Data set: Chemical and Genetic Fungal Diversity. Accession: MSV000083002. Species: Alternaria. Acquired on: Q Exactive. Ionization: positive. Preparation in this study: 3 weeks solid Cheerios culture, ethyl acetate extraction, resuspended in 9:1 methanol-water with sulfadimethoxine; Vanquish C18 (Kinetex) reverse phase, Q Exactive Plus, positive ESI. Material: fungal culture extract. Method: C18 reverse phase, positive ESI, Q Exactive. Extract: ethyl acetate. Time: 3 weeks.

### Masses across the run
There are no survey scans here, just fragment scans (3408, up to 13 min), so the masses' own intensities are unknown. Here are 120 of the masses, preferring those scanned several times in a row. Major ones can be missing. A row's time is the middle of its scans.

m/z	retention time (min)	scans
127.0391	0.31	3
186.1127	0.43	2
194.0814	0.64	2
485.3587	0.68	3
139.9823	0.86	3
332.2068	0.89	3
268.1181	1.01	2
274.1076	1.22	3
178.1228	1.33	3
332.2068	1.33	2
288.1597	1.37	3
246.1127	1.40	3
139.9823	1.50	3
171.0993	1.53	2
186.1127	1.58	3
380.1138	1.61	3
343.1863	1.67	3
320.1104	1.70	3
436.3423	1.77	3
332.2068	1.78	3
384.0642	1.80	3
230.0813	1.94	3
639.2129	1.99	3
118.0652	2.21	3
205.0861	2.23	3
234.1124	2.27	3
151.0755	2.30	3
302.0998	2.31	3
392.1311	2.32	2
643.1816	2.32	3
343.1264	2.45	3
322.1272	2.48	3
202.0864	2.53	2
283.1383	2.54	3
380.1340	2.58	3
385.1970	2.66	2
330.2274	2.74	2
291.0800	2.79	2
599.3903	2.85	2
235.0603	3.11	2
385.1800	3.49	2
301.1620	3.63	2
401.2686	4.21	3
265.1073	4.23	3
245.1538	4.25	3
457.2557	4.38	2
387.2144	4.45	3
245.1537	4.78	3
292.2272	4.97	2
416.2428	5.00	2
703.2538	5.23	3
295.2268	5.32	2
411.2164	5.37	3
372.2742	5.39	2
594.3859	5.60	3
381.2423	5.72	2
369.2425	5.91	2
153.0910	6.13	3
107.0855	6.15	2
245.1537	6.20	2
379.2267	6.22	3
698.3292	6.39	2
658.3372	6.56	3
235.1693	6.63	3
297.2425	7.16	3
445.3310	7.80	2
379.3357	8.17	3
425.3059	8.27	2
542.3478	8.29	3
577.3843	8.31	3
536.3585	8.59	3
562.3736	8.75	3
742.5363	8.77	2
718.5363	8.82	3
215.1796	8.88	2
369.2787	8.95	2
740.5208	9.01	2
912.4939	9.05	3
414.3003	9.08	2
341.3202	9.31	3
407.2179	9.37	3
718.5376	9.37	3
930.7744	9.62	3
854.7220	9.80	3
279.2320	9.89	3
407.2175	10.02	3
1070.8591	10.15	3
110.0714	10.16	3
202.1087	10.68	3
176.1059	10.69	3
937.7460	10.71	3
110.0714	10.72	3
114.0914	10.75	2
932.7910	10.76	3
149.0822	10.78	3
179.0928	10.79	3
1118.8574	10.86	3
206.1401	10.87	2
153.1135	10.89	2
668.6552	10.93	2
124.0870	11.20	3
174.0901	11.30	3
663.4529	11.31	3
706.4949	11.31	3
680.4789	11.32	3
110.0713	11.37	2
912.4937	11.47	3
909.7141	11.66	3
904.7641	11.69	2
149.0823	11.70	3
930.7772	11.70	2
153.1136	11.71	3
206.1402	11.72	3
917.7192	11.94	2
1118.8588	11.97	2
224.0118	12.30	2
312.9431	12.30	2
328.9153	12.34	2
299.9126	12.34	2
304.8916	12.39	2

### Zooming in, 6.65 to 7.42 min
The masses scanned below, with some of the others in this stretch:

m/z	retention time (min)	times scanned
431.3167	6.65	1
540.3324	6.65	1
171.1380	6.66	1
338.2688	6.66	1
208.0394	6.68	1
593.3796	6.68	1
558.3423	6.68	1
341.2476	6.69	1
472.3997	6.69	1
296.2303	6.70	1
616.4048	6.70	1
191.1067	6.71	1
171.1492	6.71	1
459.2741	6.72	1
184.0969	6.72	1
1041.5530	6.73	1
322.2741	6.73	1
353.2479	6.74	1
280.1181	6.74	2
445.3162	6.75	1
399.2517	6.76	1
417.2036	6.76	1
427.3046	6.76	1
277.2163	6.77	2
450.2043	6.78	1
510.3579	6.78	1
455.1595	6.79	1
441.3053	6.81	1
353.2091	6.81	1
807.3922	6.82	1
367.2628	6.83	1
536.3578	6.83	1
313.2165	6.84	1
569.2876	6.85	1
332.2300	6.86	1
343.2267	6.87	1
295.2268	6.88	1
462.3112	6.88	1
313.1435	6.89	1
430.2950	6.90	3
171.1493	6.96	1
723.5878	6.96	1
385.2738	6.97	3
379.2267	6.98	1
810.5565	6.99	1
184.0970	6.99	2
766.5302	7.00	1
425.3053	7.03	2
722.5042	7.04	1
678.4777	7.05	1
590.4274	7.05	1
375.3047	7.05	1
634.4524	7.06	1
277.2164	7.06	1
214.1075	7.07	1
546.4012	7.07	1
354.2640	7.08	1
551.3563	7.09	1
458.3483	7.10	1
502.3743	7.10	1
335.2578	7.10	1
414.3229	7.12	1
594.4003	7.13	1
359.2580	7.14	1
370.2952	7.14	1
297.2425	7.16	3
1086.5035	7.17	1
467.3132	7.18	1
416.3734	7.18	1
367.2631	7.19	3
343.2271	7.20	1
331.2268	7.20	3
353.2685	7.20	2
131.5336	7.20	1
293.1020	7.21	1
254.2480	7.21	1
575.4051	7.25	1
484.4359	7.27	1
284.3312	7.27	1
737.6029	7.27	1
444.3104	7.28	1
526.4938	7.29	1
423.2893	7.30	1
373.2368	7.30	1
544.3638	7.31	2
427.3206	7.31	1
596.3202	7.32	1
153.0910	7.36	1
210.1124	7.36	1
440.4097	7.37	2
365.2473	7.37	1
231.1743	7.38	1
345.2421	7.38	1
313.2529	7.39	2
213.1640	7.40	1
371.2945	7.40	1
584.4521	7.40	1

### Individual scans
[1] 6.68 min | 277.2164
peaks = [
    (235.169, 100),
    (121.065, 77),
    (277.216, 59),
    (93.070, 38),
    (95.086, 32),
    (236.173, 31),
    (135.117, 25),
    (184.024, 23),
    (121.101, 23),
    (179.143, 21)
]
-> The ion is C18H29O2+.
Assigned peaks:
  m/z 277.216 C18H29O2+ precursor
  m/z 235.169 C15H23O2+ (C3H6 lost)
  m/z 179.143 C12H19O+ (C6H10O lost)
  m/z 135.117 C10H15+
  m/z 121.101 C9H13+
  m/z 121.065 C8H9O+
  m/z 95.086 C7H11+
  m/z 93.070 C7H9+

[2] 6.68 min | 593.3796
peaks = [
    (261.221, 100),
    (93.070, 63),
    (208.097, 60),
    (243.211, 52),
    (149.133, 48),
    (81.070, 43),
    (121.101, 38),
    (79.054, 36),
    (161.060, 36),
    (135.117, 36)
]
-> Ion formula probably C32H53N2O8+.
Assigned peaks:
  m/z 261.221 C18H29O+
  m/z 243.211 C18H27+
  m/z 208.097 C11H14NO3+
  m/z 161.060 C10H9O2+
  m/z 149.133 C11H17+
  m/z 135.117 C10H15+
  m/z 121.101 C9H13+
  m/z 93.070 C7H9+
  m/z 81.070 C6H9+
  m/z 79.054 C6H7+

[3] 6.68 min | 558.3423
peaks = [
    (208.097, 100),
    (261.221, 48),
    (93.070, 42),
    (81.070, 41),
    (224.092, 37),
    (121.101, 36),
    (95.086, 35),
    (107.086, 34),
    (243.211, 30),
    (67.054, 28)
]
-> C32H48NO7+; most likely C32H47NO7 as [M+H]+. No structure assigned.
Assigned peaks:
  m/z 261.221 C18H29O+
  m/z 243.211 C18H27+
  m/z 224.092 C11H14NO4+
  m/z 208.097 C11H14NO3+
  m/z 121.101 C9H13+
  m/z 107.086 C8H11+
  m/z 95.086 C7H11+
  m/z 93.070 C7H9+
  m/z 81.070 C6H9+
  m/z 67.054 C5H7+

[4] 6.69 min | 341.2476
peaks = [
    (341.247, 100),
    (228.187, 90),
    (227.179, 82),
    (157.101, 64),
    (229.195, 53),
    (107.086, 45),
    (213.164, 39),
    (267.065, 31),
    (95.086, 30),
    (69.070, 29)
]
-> The ion is C23H33O2+.
Assigned peaks:
  m/z 341.247 C23H33O2+ precursor
  m/z 229.195 C17H25+
  m/z 228.187 C17H24+•
  m/z 227.179 C17H23+
  m/z 213.164 C16H21+
  m/z 157.101 C12H13+
  m/z 107.086 C8H11+
  m/z 95.086 C7H11+
  m/z 69.070 C5H9+

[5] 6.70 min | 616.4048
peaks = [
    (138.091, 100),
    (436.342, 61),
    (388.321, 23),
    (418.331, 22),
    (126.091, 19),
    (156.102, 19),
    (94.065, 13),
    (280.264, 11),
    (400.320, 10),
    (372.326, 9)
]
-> The ion is C32H58NO10+.
Assigned peaks:
  m/z 436.342 C26H46NO4+
  m/z 418.331 C26H44NO3+
  m/z 388.321 C25H42NO2+
  m/z 372.326 C25H42NO+
  m/z 280.264 C18H34NO+
  m/z 156.102 C8H14NO2+
  m/z 138.091 C8H12NO+
  m/z 126.091 C7H12NO+
  m/z 94.065 C6H8N+

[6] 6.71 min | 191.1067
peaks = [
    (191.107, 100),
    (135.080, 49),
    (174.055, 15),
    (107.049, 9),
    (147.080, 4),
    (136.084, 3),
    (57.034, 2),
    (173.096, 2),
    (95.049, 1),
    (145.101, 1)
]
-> The ion is C12H15O2+.
Assigned peaks:
  m/z 191.107 C12H15O2+ precursor
  m/z 147.080 C10H11O+ (C2H4O lost)
  m/z 135.080 C9H11O+ (C3H4O lost)
  m/z 107.049 C7H7O+ (C5H8O lost)
  m/z 57.034 C3H5O+

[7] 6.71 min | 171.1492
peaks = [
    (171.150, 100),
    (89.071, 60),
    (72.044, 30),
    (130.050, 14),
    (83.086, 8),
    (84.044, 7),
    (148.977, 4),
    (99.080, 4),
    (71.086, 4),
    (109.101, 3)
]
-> C9H19N2O+; most likely C9H18N2O as [M+H]+. No structure assigned.
Chance of each structure for C9H18N2O [M+H]+:
  0.14 3-Cyclohexyl-1,1-dimethylurea, CN(C)C(=O)NC1CCCCC1
  0.86 other
Assigned peaks:
  m/z 171.150 C9H19N2O+ precursor
  m/z 109.101 C8H13+ (CH6N2O lost)
  m/z 99.080 C6H11O+ (C3H8N2 lost)
  m/z 89.071 C3H9N2O+ (C6H10 lost)
  m/z 84.044 C4H6NO+ (C5H13N lost)
  m/z 83.086 C6H11+ (C3H8N2O lost)
  m/z 72.044 C3H6NO+ (C6H13N lost)
  m/z 71.086 C5H11+

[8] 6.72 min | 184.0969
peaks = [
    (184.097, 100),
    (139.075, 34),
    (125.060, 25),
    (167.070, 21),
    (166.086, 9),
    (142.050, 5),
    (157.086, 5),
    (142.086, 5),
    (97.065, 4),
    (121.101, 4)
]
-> C9H14NO3+; most likely C9H13NO3 as [M+H]+. No structure assigned.
Chance of each structure for C9H13NO3 [M+H]+:
  0.15 3-Aipta, CC(=O)C1=C(O)C(C(C)C)NC1=O
  0.85 other
Assigned peaks:
  m/z 184.097 C9H14NO3+ precursor
  m/z 167.070 C9H11O3+ (NH3 lost)
  m/z 166.086 C9H12NO2+ (H2O lost)
  m/z 157.086 C8H13O3+ (HCN lost)
  m/z 142.086 C7H12NO2+ (C2H2O lost)
  m/z 142.050 C6H8NO3+ (C3H6 lost)
  m/z 139.075 C8H11O2+ (CH3NO lost)
  m/z 125.060 C7H9O2+ (C2H5NO lost)
  m/z 97.065 C6H9O+ (C3H5NO2 lost)

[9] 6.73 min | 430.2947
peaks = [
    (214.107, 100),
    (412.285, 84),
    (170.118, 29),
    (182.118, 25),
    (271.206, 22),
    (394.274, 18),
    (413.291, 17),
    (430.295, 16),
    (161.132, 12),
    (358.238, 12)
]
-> C26H39NO4, [M+H]+, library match (level 2). SMILES O=C(c1c(O)c(C(C)CC)n(C)c1O)C1C2C(C)CC(C)CC2C=CC1C1(C)OC1C.
Assigned peaks:
  m/z 430.295 C26H40NO4+ precursor
  m/z 412.285 C26H38NO3+ (H2O lost)
  m/z 394.274 C26H36NO2+ (2 H2O lost)
  m/z 358.238 C22H32NO3+ (*C1C=CC2CC(C)CC(C)C2C1C(=O)c1c(O)c(C(C)CC)n(C)c1O)
  m/z 214.107 C10H16NO4+
  m/z 182.118 C10H16NO2+
  m/z 170.118 C9H16NO2+ (*c1c(O)c(C(C)CC)n(C)c1O)
  m/z 161.132 C12H17+

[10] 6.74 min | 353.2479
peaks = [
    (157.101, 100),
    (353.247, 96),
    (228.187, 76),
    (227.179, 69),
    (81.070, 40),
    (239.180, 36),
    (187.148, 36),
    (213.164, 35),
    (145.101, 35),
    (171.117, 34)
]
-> The ion is C24H33O2+.
Assigned peaks:
  m/z 353.247 C24H33O2+ precursor
  m/z 239.180 C18H23+
  m/z 228.187 C17H24+•
  m/z 227.179 C17H23+
  m/z 213.164 C16H21+
  m/z 187.148 C14H19+
  m/z 171.117 C13H15+
  m/z 157.101 C12H13+
  m/z 145.101 C11H13+
  m/z 81.070 C6H9+

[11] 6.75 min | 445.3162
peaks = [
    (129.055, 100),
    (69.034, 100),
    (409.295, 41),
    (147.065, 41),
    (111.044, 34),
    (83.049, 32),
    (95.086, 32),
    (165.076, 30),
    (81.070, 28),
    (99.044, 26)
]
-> A weak lead: FA 18:2 ester of mannitol, C24H44O7, [M+H]+.
Assigned peaks:
  m/z 409.295 C24H41O5+ (2 H2O lost)
  m/z 165.076 C6H13O5+
  m/z 147.065 C6H11O4+
  m/z 129.055 C6H9O3+
  m/z 111.044 C6H7O2+
  m/z 99.044 C5H7O2+
  m/z 95.086 C7H11+
  m/z 83.049 C5H7O+
  m/z 81.070 C6H9+
  m/z 69.034 C4H5O+

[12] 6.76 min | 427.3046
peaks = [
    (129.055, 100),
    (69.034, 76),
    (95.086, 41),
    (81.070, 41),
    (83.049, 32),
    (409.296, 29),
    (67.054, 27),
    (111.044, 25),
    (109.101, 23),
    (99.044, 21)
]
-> Appears at about the same time as scan 11, and the two masses fit one molecule, C24H44O7, as [M+H]+ there and [M+H-H2O]+ here. The ion is then C24H43O6+.
Chance of each structure:
  0.09 CCCCCC=CCC=CCCCCCCCC(=O)OC(CO)C1OCC(O)C1O as [M+H]+
  0.04 CCCCCCC(O)CC=CCCCCCCCC(=O)OC(CO)C1OCC(O)C1O as [M+H-H2O]+
  0.87 other
Assigned peaks:
  m/z 409.296 C24H41O5+ (H2O lost)
  m/z 129.055 C6H9O3+
  m/z 111.044 C6H7O2+
  m/z 109.101 C8H13+
  m/z 99.044 C5H7O2+
  m/z 95.086 C7H11+
  m/z 83.049 C5H7O+
  m/z 81.070 C6H9+
  m/z 69.034 C4H5O+
  m/z 67.054 C5H7+

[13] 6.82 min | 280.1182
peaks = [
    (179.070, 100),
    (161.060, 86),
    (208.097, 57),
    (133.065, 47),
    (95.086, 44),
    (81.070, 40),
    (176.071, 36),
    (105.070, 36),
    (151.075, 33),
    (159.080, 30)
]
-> The ion is C14H18NO5+.
Chance of each structure:
  0.32 C=C1C(O)C2(C(=O)N1OC)C(=CCC)C=CC(=O)C2O as [M+H]+
  0.08 CCC=C1C=CC(=O)C(O)C12C(=O)N(OC)C1(C)OC21 as [M+H]+
  0.04 CC=CC1C=CC(=O)C(O)C12C(=O)N(OC)C(C)(O)C2O as [M+H-H2O]+
  0.56 other
Assigned peaks:
  m/z 208.097 C11H14NO3+ (C3H4O2 lost)
  m/z 179.070 C10H11O3+
  m/z 176.071 C10H10NO2+
  m/z 161.060 C10H9O2+
  m/z 159.080 C11H11O+
  m/z 151.075 C9H11O2+
  m/z 133.065 C9H9O+
  m/z 105.070 C8H9+
  m/z 95.086 C7H11+
  m/z 81.070 C6H9+

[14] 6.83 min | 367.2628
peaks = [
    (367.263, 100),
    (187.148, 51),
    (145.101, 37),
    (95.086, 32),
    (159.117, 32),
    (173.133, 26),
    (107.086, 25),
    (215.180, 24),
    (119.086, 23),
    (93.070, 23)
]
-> The ion is C25H35O2+.
Assigned peaks:
  m/z 367.263 C25H35O2+ precursor
  m/z 215.180 C16H23+
  m/z 187.148 C14H19+
  m/z 173.133 C13H17+
  m/z 159.117 C12H15+
  m/z 145.101 C11H13+
  m/z 119.086 C9H11+
  m/z 107.086 C8H11+
  m/z 95.086 C7H11+
  m/z 93.070 C7H9+

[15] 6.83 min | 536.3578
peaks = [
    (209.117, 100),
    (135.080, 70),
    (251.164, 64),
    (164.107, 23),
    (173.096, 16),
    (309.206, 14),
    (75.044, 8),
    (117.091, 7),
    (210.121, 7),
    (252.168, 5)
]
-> The ion is C30H50NO7+.
Assigned peaks:
  m/z 309.206 C18H29O4+
  m/z 251.164 C15H23O3+
  m/z 209.117 C12H17O3+
  m/z 173.096 C12H13O+
  m/z 164.107 C10H14NO+
  m/z 135.080 C9H11O+
  m/z 117.091 C6H13O2+
  m/z 75.044 C3H7O2+

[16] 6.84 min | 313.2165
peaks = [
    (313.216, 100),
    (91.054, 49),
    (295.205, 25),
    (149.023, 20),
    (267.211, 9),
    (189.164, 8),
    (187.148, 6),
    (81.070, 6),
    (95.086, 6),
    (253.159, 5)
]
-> The ion is C21H29O2+. Possibly formed in the source.
Assigned peaks:
  m/z 313.216 C21H29O2+ precursor
  m/z 295.205 C21H27O+ (H2O lost)
  m/z 267.211 C20H27+ (CH2O2 lost)
  m/z 253.159 C18H21O+ (C3H8O lost)
  m/z 189.164 C14H21+
  m/z 187.148 C14H19+
  m/z 95.086 C7H11+
  m/z 91.054 C7H7+
  m/z 81.070 C6H9+

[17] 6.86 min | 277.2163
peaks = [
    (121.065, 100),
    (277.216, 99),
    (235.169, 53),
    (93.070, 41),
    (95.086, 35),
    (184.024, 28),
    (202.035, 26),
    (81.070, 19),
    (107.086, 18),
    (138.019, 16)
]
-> The ion is C18H29O2+.
Assigned peaks:
  m/z 277.216 C18H29O2+ precursor
  m/z 235.169 C15H23O2+ (C3H6 lost)
  m/z 121.065 C8H9O+
  m/z 107.086 C8H11+
  m/z 95.086 C7H11+
  m/z 93.070 C7H9+
  m/z 81.070 C6H9+

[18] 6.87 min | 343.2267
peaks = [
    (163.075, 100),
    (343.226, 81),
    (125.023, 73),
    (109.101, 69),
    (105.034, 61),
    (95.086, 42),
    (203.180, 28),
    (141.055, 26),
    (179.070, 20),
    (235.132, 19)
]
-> The ion is C22H31O3+.
Assigned peaks:
  m/z 343.226 C22H31O3+ precursor
  m/z 235.132 C14H19O3+
  m/z 203.180 C15H23+
  m/z 179.070 C10H11O3+
  m/z 163.075 C10H11O2+
  m/z 141.055 C7H9O3+
  m/z 125.023 C6H5O3+
  m/z 109.101 C8H13+
  m/z 105.034 C7H5O+
  m/z 95.086 C7H11+

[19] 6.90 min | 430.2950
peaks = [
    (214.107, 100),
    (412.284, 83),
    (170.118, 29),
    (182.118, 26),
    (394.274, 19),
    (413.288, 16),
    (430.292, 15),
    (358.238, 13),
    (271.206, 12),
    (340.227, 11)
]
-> Level 2: C26H39NO4 | [M+H]+ | CCC(C)c1c(O)c(C(=O)C2C3C(C)CC(C)CC3C=CC2C2(C)OC2C)c(O)n1C.
Assigned peaks:
  m/z 430.292 C26H40NO4+ precursor
  m/z 412.284 C26H38NO3+ (H2O lost)
  m/z 394.274 C26H36NO2+ (2 H2O lost)
  m/z 358.238 C22H32NO3+ (*C1C=CC2CC(C)CC(C)C2C1C(=O)c1c(O)c(C(C)CC)n(C)c1O)
  m/z 340.227 C22H30NO2+ (C4H10O2 lost)
  m/z 214.107 C10H16NO4+
  m/z 182.118 C10H16NO2+
  m/z 170.118 C9H16NO2+ (*c1c(O)c(C(C)CC)n(C)c1O)

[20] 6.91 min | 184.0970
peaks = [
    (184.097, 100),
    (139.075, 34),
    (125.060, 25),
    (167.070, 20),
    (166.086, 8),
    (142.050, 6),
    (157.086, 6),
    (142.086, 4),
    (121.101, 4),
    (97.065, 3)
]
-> C9H14NO3+; most likely C9H13NO3 as [M+H]+. No structure assigned.
Chance of each structure for C9H13NO3 [M+H]+:
  0.15 3-Aipta, CC(=O)C1=C(O)C(C(C)C)NC1=O
  0.85 other
Assigned peaks:
  m/z 184.097 C9H14NO3+ precursor
  m/z 167.070 C9H11O3+ (NH3 lost)
  m/z 166.086 C9H12NO2+ (H2O lost)
  m/z 157.086 C8H13O3+ (HCN lost)
  m/z 142.086 C7H12NO2+ (C2H2O lost)
  m/z 142.050 C6H8NO3+ (C3H6 lost)
  m/z 139.075 C8H11O2+ (CH3NO lost)
  m/z 125.060 C7H9O2+ (C2H5NO lost)
  m/z 97.065 C6H9O+ (C3H5NO2 lost)

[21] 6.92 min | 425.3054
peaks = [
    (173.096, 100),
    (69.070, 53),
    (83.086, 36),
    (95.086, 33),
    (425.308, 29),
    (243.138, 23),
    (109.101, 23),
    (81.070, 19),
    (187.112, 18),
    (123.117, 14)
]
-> The ion is C28H41O3+.
Assigned peaks:
  m/z 425.308 C28H41O3+ precursor
  m/z 243.138 C16H19O2+
  m/z 187.112 C13H15O+
  m/z 173.096 C12H13O+
  m/z 123.117 C9H15+
  m/z 109.101 C8H13+
  m/z 95.086 C7H11+
  m/z 83.086 C6H11+
  m/z 81.070 C6H9+
  m/z 69.070 C5H9+

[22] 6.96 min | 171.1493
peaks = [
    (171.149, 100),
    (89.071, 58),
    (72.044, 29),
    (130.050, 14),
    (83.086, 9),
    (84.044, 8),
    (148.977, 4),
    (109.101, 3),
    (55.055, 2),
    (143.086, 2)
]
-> C9H19N2O+; most likely C9H18N2O as [M+H]+. No structure assigned.
Chance of each structure for C9H18N2O [M+H]+:
  0.14 3-Cyclohexyl-1,1-dimethylurea, CN(C)C(=O)NC1CCCCC1
  0.86 other
Assigned peaks:
  m/z 171.149 C9H19N2O+ precursor
  m/z 109.101 C8H13+ (CH6N2O lost)
  m/z 89.071 C3H9N2O+ (C6H10 lost)
  m/z 84.044 C4H6NO+ (C5H13N lost)
  m/z 83.086 C6H11+ (C3H8N2O lost)
  m/z 72.044 C3H6NO+ (C6H13N lost)
  m/z 55.055 C4H7+

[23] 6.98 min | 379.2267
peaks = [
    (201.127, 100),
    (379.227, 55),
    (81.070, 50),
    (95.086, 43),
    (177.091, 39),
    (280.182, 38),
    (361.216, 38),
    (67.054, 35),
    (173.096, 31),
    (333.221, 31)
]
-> The ion is C25H31O3+.
Assigned peaks:
  m/z 379.227 C25H31O3+ precursor
  m/z 361.216 C25H29O2+ (H2O lost)
  m/z 333.221 C24H29O+ (CH2O2 lost)
  m/z 280.182 C20H24O+•
  m/z 201.127 C14H17O+
  m/z 177.091 C11H13O2+
  m/z 173.096 C12H13O+
  m/z 95.086 C7H11+
  m/z 81.070 C6H9+
  m/z 67.054 C5H7+

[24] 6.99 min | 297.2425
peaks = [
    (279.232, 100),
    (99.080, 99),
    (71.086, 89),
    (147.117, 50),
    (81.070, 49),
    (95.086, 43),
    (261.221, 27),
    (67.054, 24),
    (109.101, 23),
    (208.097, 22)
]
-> The ion is C18H33O3+.
Assigned peaks:
  m/z 279.232 C18H31O2+ (H2O lost)
  m/z 261.221 C18H29O+ (2 H2O lost)
  m/z 147.117 C11H15+
  m/z 109.101 C8H13+
  m/z 99.080 C6H11O+
  m/z 95.086 C7H11+
  m/z 81.070 C6H9+
  m/z 71.086 C5H11+
  m/z 67.054 C5H7+

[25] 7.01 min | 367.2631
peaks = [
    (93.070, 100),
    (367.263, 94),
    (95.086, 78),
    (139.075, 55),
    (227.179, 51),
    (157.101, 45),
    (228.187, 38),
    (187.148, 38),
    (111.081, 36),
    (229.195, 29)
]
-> The ion is C25H35O2+.
Assigned peaks:
  m/z 367.263 C25H35O2+ precursor
  m/z 229.195 C17H25+
  m/z 228.187 C17H24+•
  m/z 227.179 C17H23+
  m/z 187.148 C14H19+
  m/z 157.101 C12H13+
  m/z 139.075 C8H11O2+
  m/z 111.081 C7H11O+
  m/z 95.086 C7H11+
  m/z 93.070 C7H9+

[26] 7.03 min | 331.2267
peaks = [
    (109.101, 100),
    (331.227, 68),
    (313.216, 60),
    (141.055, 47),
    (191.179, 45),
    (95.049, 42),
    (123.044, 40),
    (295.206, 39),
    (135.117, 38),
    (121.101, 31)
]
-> C21H31O3+; most likely C21H30O3 as [M+H]+. No structure assigned. Likely class: Prenol lipids.
Assigned peaks:
  m/z 331.227 C21H31O3+ precursor
  m/z 313.216 C21H29O2+ (H2O lost)
  m/z 295.206 C21H27O+ (2 H2O lost)
  m/z 191.179 C14H23+
  m/z 141.055 C7H9O3+
  m/z 135.117 C10H15+
  m/z 123.044 C7H7O2+
  m/z 121.101 C9H13+
  m/z 109.101 C8H13+
  m/z 95.049 C6H7O+

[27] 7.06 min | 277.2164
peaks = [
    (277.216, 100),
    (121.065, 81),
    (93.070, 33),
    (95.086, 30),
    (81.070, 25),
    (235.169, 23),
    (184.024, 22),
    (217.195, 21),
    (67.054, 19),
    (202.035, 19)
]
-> The ion is C18H29O2+.
Assigned peaks:
  m/z 277.216 C18H29O2+ precursor
  m/z 235.169 C15H23O2+ (C3H6 lost)
  m/z 217.195 C16H25+ (C2H4O2 lost)
  m/z 121.065 C8H9O+
  m/z 95.086 C7H11+
  m/z 93.070 C7H9+
  m/z 81.070 C6H9+
  m/z 67.054 C5H7+

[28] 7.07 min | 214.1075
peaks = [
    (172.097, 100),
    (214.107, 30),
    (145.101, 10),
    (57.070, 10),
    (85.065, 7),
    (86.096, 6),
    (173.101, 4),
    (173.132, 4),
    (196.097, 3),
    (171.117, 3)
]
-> The ion is C10H16NO4+. Possibly formed in the source.
Assigned peaks:
  m/z 214.107 C10H16NO4+ precursor
  m/z 172.097 C8H14NO3+ (C2H2O lost)
  m/z 86.096 C5H12N+
  m/z 85.065 C5H9O+
  m/z 57.070 C4H9+

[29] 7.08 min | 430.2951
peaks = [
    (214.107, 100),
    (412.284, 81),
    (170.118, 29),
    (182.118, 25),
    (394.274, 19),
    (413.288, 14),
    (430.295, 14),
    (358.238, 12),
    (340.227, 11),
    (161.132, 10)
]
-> Level 2: C26H39NO4 | [M+H]+ | CCC(C)c1c(O)c(C(=O)C2C3C(C)CC(C)CC3C=CC2C2(C)OC2C)c(O)n1C.
Assigned peaks:
  m/z 430.295 C26H40NO4+ precursor
  m/z 412.284 C26H38NO3+ (H2O lost)
  m/z 394.274 C26H36NO2+ (2 H2O lost)
  m/z 358.238 C22H32NO3+ (*C1C=CC2CC(C)CC(C)C2C1C(=O)c1c(O)c(C(C)CC)n(C)c1O)
  m/z 340.227 C22H30NO2+ (C4H10O2 lost)
  m/z 214.107 C10H16NO4+
  m/z 182.118 C10H16NO2+
  m/z 170.118 C9H16NO2+ (*c1c(O)c(C(C)CC)n(C)c1O)
  m/z 161.132 C12H17+

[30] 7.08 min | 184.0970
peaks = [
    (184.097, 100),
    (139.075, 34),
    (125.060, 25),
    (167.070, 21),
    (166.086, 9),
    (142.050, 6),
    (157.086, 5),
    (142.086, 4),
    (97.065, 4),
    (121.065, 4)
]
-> C9H14NO3+; most likely C9H13NO3 as [M+H]+. No structure assigned.
Chance of each structure for C9H13NO3 [M+H]+:
  0.15 3-Aipta, CC(=O)C1=C(O)C(C(C)C)NC1=O
  0.85 other
Assigned peaks:
  m/z 184.097 C9H14NO3+ precursor
  m/z 167.070 C9H11O3+ (NH3 lost)
  m/z 166.086 C9H12NO2+ (H2O lost)
  m/z 157.086 C8H13O3+ (HCN lost)
  m/z 142.086 C7H12NO2+ (C2H2O lost)
  m/z 142.050 C6H8NO3+ (C3H6 lost)
  m/z 139.075 C8H11O2+ (CH3NO lost)
  m/z 125.060 C7H9O2+ (C2H5NO lost)
  m/z 121.065 C8H9O+ (CH5NO2 lost)
  m/z 97.065 C6H9O+ (C3H5NO2 lost)

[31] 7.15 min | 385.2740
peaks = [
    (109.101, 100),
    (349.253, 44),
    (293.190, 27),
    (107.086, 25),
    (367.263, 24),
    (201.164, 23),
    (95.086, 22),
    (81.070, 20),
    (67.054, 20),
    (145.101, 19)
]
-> The ion is C25H37O3+. Likely class: Prenol lipids.
Assigned peaks:
  m/z 367.263 C25H35O2+ (H2O lost)
  m/z 349.253 C25H33O+ (2 H2O lost)
  m/z 201.164 C15H21+
  m/z 145.101 C11H13+
  m/z 109.101 C8H13+
  m/z 107.086 C8H11+
  m/z 95.086 C7H11+
  m/z 81.070 C6H9+
  m/z 67.054 C5H7+

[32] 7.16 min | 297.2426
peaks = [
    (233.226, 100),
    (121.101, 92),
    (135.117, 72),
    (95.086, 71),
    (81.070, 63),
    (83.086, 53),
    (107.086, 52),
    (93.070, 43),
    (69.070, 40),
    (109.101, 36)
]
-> The ion is C18H33O3+.
Assigned peaks:
  m/z 233.226 C17H29+ (CH2O2 + H2O lost)
  m/z 135.117 C10H15+
  m/z 121.101 C9H13+
  m/z 109.101 C8H13+
  m/z 107.086 C8H11+
  m/z 95.086 C7H11+
  m/z 93.070 C7H9+
  m/z 83.086 C6H11+
  m/z 81.070 C6H9+
  m/z 69.070 C5H9+

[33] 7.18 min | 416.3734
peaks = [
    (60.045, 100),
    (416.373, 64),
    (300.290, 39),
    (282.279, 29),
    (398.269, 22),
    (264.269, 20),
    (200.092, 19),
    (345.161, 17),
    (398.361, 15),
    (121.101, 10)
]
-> The ion is C24H50NO4+.
Assigned peaks:
  m/z 416.373 C24H50NO4+ precursor
  m/z 300.290 C18H38NO2+
  m/z 282.279 C18H36NO+
  m/z 121.101 C9H13+
  m/z 60.045 C2H6NO+

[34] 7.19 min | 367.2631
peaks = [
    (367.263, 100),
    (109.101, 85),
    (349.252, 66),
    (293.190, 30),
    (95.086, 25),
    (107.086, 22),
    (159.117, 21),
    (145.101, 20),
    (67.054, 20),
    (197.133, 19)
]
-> The ion is C25H35O2+. Likely class: Prenol lipids.
Assigned peaks:
  m/z 367.263 C25H35O2+ precursor
  m/z 349.252 C25H33O+ (H2O lost)
  m/z 293.190 C21H25O+ (C4H10O lost)
  m/z 197.133 C15H17+
  m/z 159.117 C12H15+
  m/z 145.101 C11H13+
  m/z 109.101 C8H13+
  m/z 107.086 C8H11+
  m/z 95.086 C7H11+
  m/z 67.054 C5H7+

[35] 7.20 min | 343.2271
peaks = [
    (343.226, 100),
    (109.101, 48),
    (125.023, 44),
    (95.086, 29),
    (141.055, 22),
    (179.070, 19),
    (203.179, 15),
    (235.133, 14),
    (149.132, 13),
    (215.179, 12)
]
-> The ion is C22H31O3+.
Assigned peaks:
  m/z 343.226 C22H31O3+ precursor
  m/z 235.133 C14H19O3+
  m/z 215.179 C16H23+
  m/z 203.179 C15H23+
  m/z 179.070 C10H11O3+
  m/z 149.132 C11H17+
  m/z 141.055 C7H9O3+
  m/z 125.023 C6H5O3+
  m/z 109.101 C8H13+
  m/z 95.086 C7H11+

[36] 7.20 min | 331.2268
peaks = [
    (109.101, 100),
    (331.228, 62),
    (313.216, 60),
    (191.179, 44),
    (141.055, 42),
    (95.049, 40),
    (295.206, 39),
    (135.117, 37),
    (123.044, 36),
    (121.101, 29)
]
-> C21H31O3+; most likely C21H30O3 as [M+H]+. No structure assigned. Likely class: Prenol lipids.
Assigned peaks:
  m/z 331.228 C21H31O3+ precursor
  m/z 313.216 C21H29O2+ (H2O lost)
  m/z 295.206 C21H27O+ (2 H2O lost)
  m/z 191.179 C14H23+
  m/z 141.055 C7H9O3+
  m/z 135.117 C10H15+
  m/z 123.044 C7H7O2+
  m/z 121.101 C9H13+
  m/z 109.101 C8H13+
  m/z 95.049 C6H7O+

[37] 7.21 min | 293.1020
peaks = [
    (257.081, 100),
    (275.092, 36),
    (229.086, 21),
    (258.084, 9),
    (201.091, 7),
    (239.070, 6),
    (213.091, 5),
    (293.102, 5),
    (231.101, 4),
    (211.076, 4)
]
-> C15H16O6, [M+H]+: Altenuene or an isomer (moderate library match). COc1cc(O)c2c(c1)C1=CC(O)C(O)CC1(C)OC2=O.
Assigned peaks:
  m/z 293.102 C15H17O6+ precursor
  m/z 275.092 C15H15O5+ (H2O lost)
  m/z 257.081 C15H13O4+ (2 H2O lost)
  m/z 239.070 C15H11O3+ (3 H2O lost)
  m/z 231.101 C14H15O3+ (CH2O3 lost)
  m/z 229.086 C14H13O3+ (CH2O2 + H2O lost)
  m/z 213.091 C14H13O2+ (CH4O4 lost)
  m/z 211.076 C14H11O2+
  m/z 201.091 C13H13O2+ (C2H4O4 lost)

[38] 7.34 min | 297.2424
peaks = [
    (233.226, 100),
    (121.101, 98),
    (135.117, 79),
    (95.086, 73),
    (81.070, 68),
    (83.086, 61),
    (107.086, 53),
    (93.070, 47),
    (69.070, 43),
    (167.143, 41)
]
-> The ion is C18H33O3+.
Assigned peaks:
  m/z 233.226 C17H29+ (CH2O2 + H2O lost)
  m/z 167.143 C11H19O+
  m/z 135.117 C10H15+
  m/z 121.101 C9H13+
  m/z 107.086 C8H11+
  m/z 95.086 C7H11+
  m/z 93.070 C7H9+
  m/z 83.086 C6H11+
  m/z 81.070 C6H9+
  m/z 69.070 C5H9+

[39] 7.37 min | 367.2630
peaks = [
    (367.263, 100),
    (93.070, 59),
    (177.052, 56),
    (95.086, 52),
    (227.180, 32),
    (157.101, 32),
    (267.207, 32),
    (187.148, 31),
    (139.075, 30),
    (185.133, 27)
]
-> The ion is C25H35O2+.
Assigned peaks:
  m/z 367.263 C25H35O2+ precursor
  m/z 227.180 C17H23+
  m/z 187.148 C14H19+
  m/z 185.133 C14H17+
  m/z 157.101 C12H13+
  m/z 139.075 C8H11O2+
  m/z 95.086 C7H11+
  m/z 93.070 C7H9+

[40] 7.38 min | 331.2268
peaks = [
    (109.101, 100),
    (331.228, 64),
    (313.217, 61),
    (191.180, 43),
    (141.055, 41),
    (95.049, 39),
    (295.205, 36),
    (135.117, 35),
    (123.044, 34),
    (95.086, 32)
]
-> C21H31O3+; most likely C21H30O3 as [M+H]+. No structure assigned.
Assigned peaks:
  m/z 331.228 C21H31O3+ precursor
  m/z 313.217 C21H29O2+ (H2O lost)
  m/z 295.205 C21H27O+ (2 H2O lost)
  m/z 191.180 C14H23+
  m/z 141.055 C7H9O3+
  m/z 135.117 C10H15+
  m/z 123.044 C7H7O2+
  m/z 109.101 C8H13+
  m/z 95.086 C7H11+
  m/z 95.049 C6H7O+

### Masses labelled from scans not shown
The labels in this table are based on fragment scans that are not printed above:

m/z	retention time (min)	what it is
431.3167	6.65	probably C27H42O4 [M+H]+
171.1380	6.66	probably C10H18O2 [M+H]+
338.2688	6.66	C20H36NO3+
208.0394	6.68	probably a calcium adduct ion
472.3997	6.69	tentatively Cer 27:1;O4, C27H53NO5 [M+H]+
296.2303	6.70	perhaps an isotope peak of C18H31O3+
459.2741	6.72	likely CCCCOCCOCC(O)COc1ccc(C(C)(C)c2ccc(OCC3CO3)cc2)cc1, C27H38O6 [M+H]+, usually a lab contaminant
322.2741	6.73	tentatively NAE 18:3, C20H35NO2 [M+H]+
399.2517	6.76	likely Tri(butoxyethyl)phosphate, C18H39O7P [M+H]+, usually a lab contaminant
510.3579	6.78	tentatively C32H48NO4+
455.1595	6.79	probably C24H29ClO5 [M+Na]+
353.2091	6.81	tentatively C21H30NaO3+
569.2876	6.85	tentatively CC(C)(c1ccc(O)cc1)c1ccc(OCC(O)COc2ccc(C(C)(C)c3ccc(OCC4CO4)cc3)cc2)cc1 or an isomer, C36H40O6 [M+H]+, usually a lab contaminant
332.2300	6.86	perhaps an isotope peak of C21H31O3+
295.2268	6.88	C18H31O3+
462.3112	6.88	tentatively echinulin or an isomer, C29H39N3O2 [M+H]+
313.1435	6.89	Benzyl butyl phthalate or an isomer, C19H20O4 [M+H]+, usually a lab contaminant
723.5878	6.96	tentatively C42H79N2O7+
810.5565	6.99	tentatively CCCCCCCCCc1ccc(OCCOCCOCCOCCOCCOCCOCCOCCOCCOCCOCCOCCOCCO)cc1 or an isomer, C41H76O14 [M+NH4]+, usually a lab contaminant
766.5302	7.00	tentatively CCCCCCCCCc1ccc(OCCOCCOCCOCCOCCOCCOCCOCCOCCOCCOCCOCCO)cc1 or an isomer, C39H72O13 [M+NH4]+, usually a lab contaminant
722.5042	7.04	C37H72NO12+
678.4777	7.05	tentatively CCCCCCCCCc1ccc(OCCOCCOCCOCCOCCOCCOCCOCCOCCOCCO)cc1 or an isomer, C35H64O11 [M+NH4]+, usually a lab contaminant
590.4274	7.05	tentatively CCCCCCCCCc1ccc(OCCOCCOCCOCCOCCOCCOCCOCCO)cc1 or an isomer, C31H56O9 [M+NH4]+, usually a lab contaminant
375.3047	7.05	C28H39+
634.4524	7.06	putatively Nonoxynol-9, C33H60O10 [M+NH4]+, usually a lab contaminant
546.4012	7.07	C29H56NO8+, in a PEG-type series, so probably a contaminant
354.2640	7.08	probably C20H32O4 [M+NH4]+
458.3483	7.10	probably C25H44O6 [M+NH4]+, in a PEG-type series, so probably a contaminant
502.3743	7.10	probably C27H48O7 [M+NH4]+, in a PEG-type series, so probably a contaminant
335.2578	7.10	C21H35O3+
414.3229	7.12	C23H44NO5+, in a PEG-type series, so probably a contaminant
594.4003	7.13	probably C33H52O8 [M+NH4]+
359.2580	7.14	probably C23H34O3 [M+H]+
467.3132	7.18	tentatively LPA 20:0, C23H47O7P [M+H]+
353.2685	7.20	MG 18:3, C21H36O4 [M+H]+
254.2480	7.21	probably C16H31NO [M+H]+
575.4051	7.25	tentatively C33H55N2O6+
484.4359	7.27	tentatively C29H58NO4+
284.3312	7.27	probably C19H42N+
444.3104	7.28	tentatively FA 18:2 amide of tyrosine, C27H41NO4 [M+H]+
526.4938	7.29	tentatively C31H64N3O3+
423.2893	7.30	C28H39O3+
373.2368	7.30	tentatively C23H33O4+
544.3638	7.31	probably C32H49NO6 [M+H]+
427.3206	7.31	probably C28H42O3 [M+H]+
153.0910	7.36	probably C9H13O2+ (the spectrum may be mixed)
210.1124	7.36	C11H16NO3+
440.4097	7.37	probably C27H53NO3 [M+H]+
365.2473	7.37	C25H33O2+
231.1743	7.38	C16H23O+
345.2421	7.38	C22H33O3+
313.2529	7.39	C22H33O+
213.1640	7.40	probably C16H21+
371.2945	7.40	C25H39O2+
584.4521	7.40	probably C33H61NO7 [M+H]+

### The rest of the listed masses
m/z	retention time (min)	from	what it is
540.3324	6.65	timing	probably [M+H-H2O]+ of the molecule that gives 558.3423 (C32H47NO7)
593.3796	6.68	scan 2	tentatively C32H53N2O8+
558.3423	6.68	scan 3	probably C32H47NO7 [M+H]+
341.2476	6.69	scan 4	C23H33O2+
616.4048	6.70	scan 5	C32H58NO10+
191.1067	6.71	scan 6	C12H15O2+
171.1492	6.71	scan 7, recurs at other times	probably C9H18N2O [M+H]+ (perhaps background, or a peak's tail)
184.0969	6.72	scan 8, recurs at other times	probably C9H13NO3 [M+H]+ (perhaps background, or a peak's tail)
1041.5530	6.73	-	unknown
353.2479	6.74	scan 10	C24H33O2+
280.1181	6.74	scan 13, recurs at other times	C14H18NO5+ (perhaps background, or a peak's tail)
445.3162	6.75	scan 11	tentatively FA 18:2 ester of mannitol, C24H44O7 [M+H]+
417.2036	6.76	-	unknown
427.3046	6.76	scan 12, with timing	probably [M+H-H2O]+ of the molecule that gives 445.3162 (tentatively FA 18:2 ester of mannitol)
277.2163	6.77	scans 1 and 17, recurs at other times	C18H29O2+ (perhaps background, or a peak's tail)
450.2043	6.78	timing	probably [M+NH4]+ of the molecule that gives 455.1595 (C24H29ClO5)
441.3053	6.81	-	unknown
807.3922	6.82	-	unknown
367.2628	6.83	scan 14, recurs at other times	C25H35O2+ (perhaps background, or a peak's tail)
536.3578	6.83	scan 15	C30H50NO7+
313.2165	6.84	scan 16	C21H29O2+
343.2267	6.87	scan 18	C22H31O3+
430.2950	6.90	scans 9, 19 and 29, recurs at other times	putatively CCC(C)c1c(O)c(C(=O)C2C3C(C)CC(C)CC3C=CC2C2(C)OC2C)c(O)n1C, C26H39NO4 [M+H]+ (perhaps background, or a peak's tail)
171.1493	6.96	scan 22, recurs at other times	probably C9H18N2O [M+H]+ (perhaps background, or a peak's tail)
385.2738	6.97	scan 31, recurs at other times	C25H37O3+ (perhaps background, or a peak's tail)
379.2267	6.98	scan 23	C25H31O3+
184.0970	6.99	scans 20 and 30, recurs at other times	probably C9H13NO3 [M+H]+ (perhaps background, or a peak's tail)
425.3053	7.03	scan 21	C28H41O3+
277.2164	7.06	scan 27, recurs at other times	C18H29O2+ (perhaps background, or a peak's tail)
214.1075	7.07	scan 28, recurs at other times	C10H16NO4+ (perhaps background, or a peak's tail)
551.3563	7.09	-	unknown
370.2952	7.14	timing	probably [M+NH4]+ of the molecule that gives 353.2685 (MG 18:3)
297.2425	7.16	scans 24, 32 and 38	C18H33O3+
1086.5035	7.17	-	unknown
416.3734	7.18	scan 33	C24H50NO4+
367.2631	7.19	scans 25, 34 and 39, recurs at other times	C25H35O2+ (perhaps background, or a peak's tail)
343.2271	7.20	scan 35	C22H31O3+
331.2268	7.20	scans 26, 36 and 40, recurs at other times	probably C21H30O3 [M+H]+ (perhaps background, or a peak's tail)
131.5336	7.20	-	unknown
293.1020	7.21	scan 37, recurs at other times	tentatively Altenuene or an isomer, C15H16O6 [M+H]+ (perhaps background, or a peak's tail)
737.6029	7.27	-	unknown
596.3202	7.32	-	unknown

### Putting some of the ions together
- At 6.68 min, 2 masses probably come from one molecule, C32H47NO7: 558.3423 [M+H]+ and 540.3324 [M+H-H2O]+.
- At 6.75 min, 2 masses probably come from one molecule, tentatively FA 18:2 ester of mannitol (C24H44O7): 445.3162 [M+H]+ and 427.3046 [M+H-H2O]+.
- At 6.79 min, 2 masses probably come from one molecule, C24H29ClO5: 455.1595 [M+Na]+ and 450.2043 [M+NH4]+.
- At 7.20 min, 2 masses probably come from one molecule, MG 18:3 (C21H36O4): 353.2685 [M+H]+ and 370.2952 [M+NH4]+.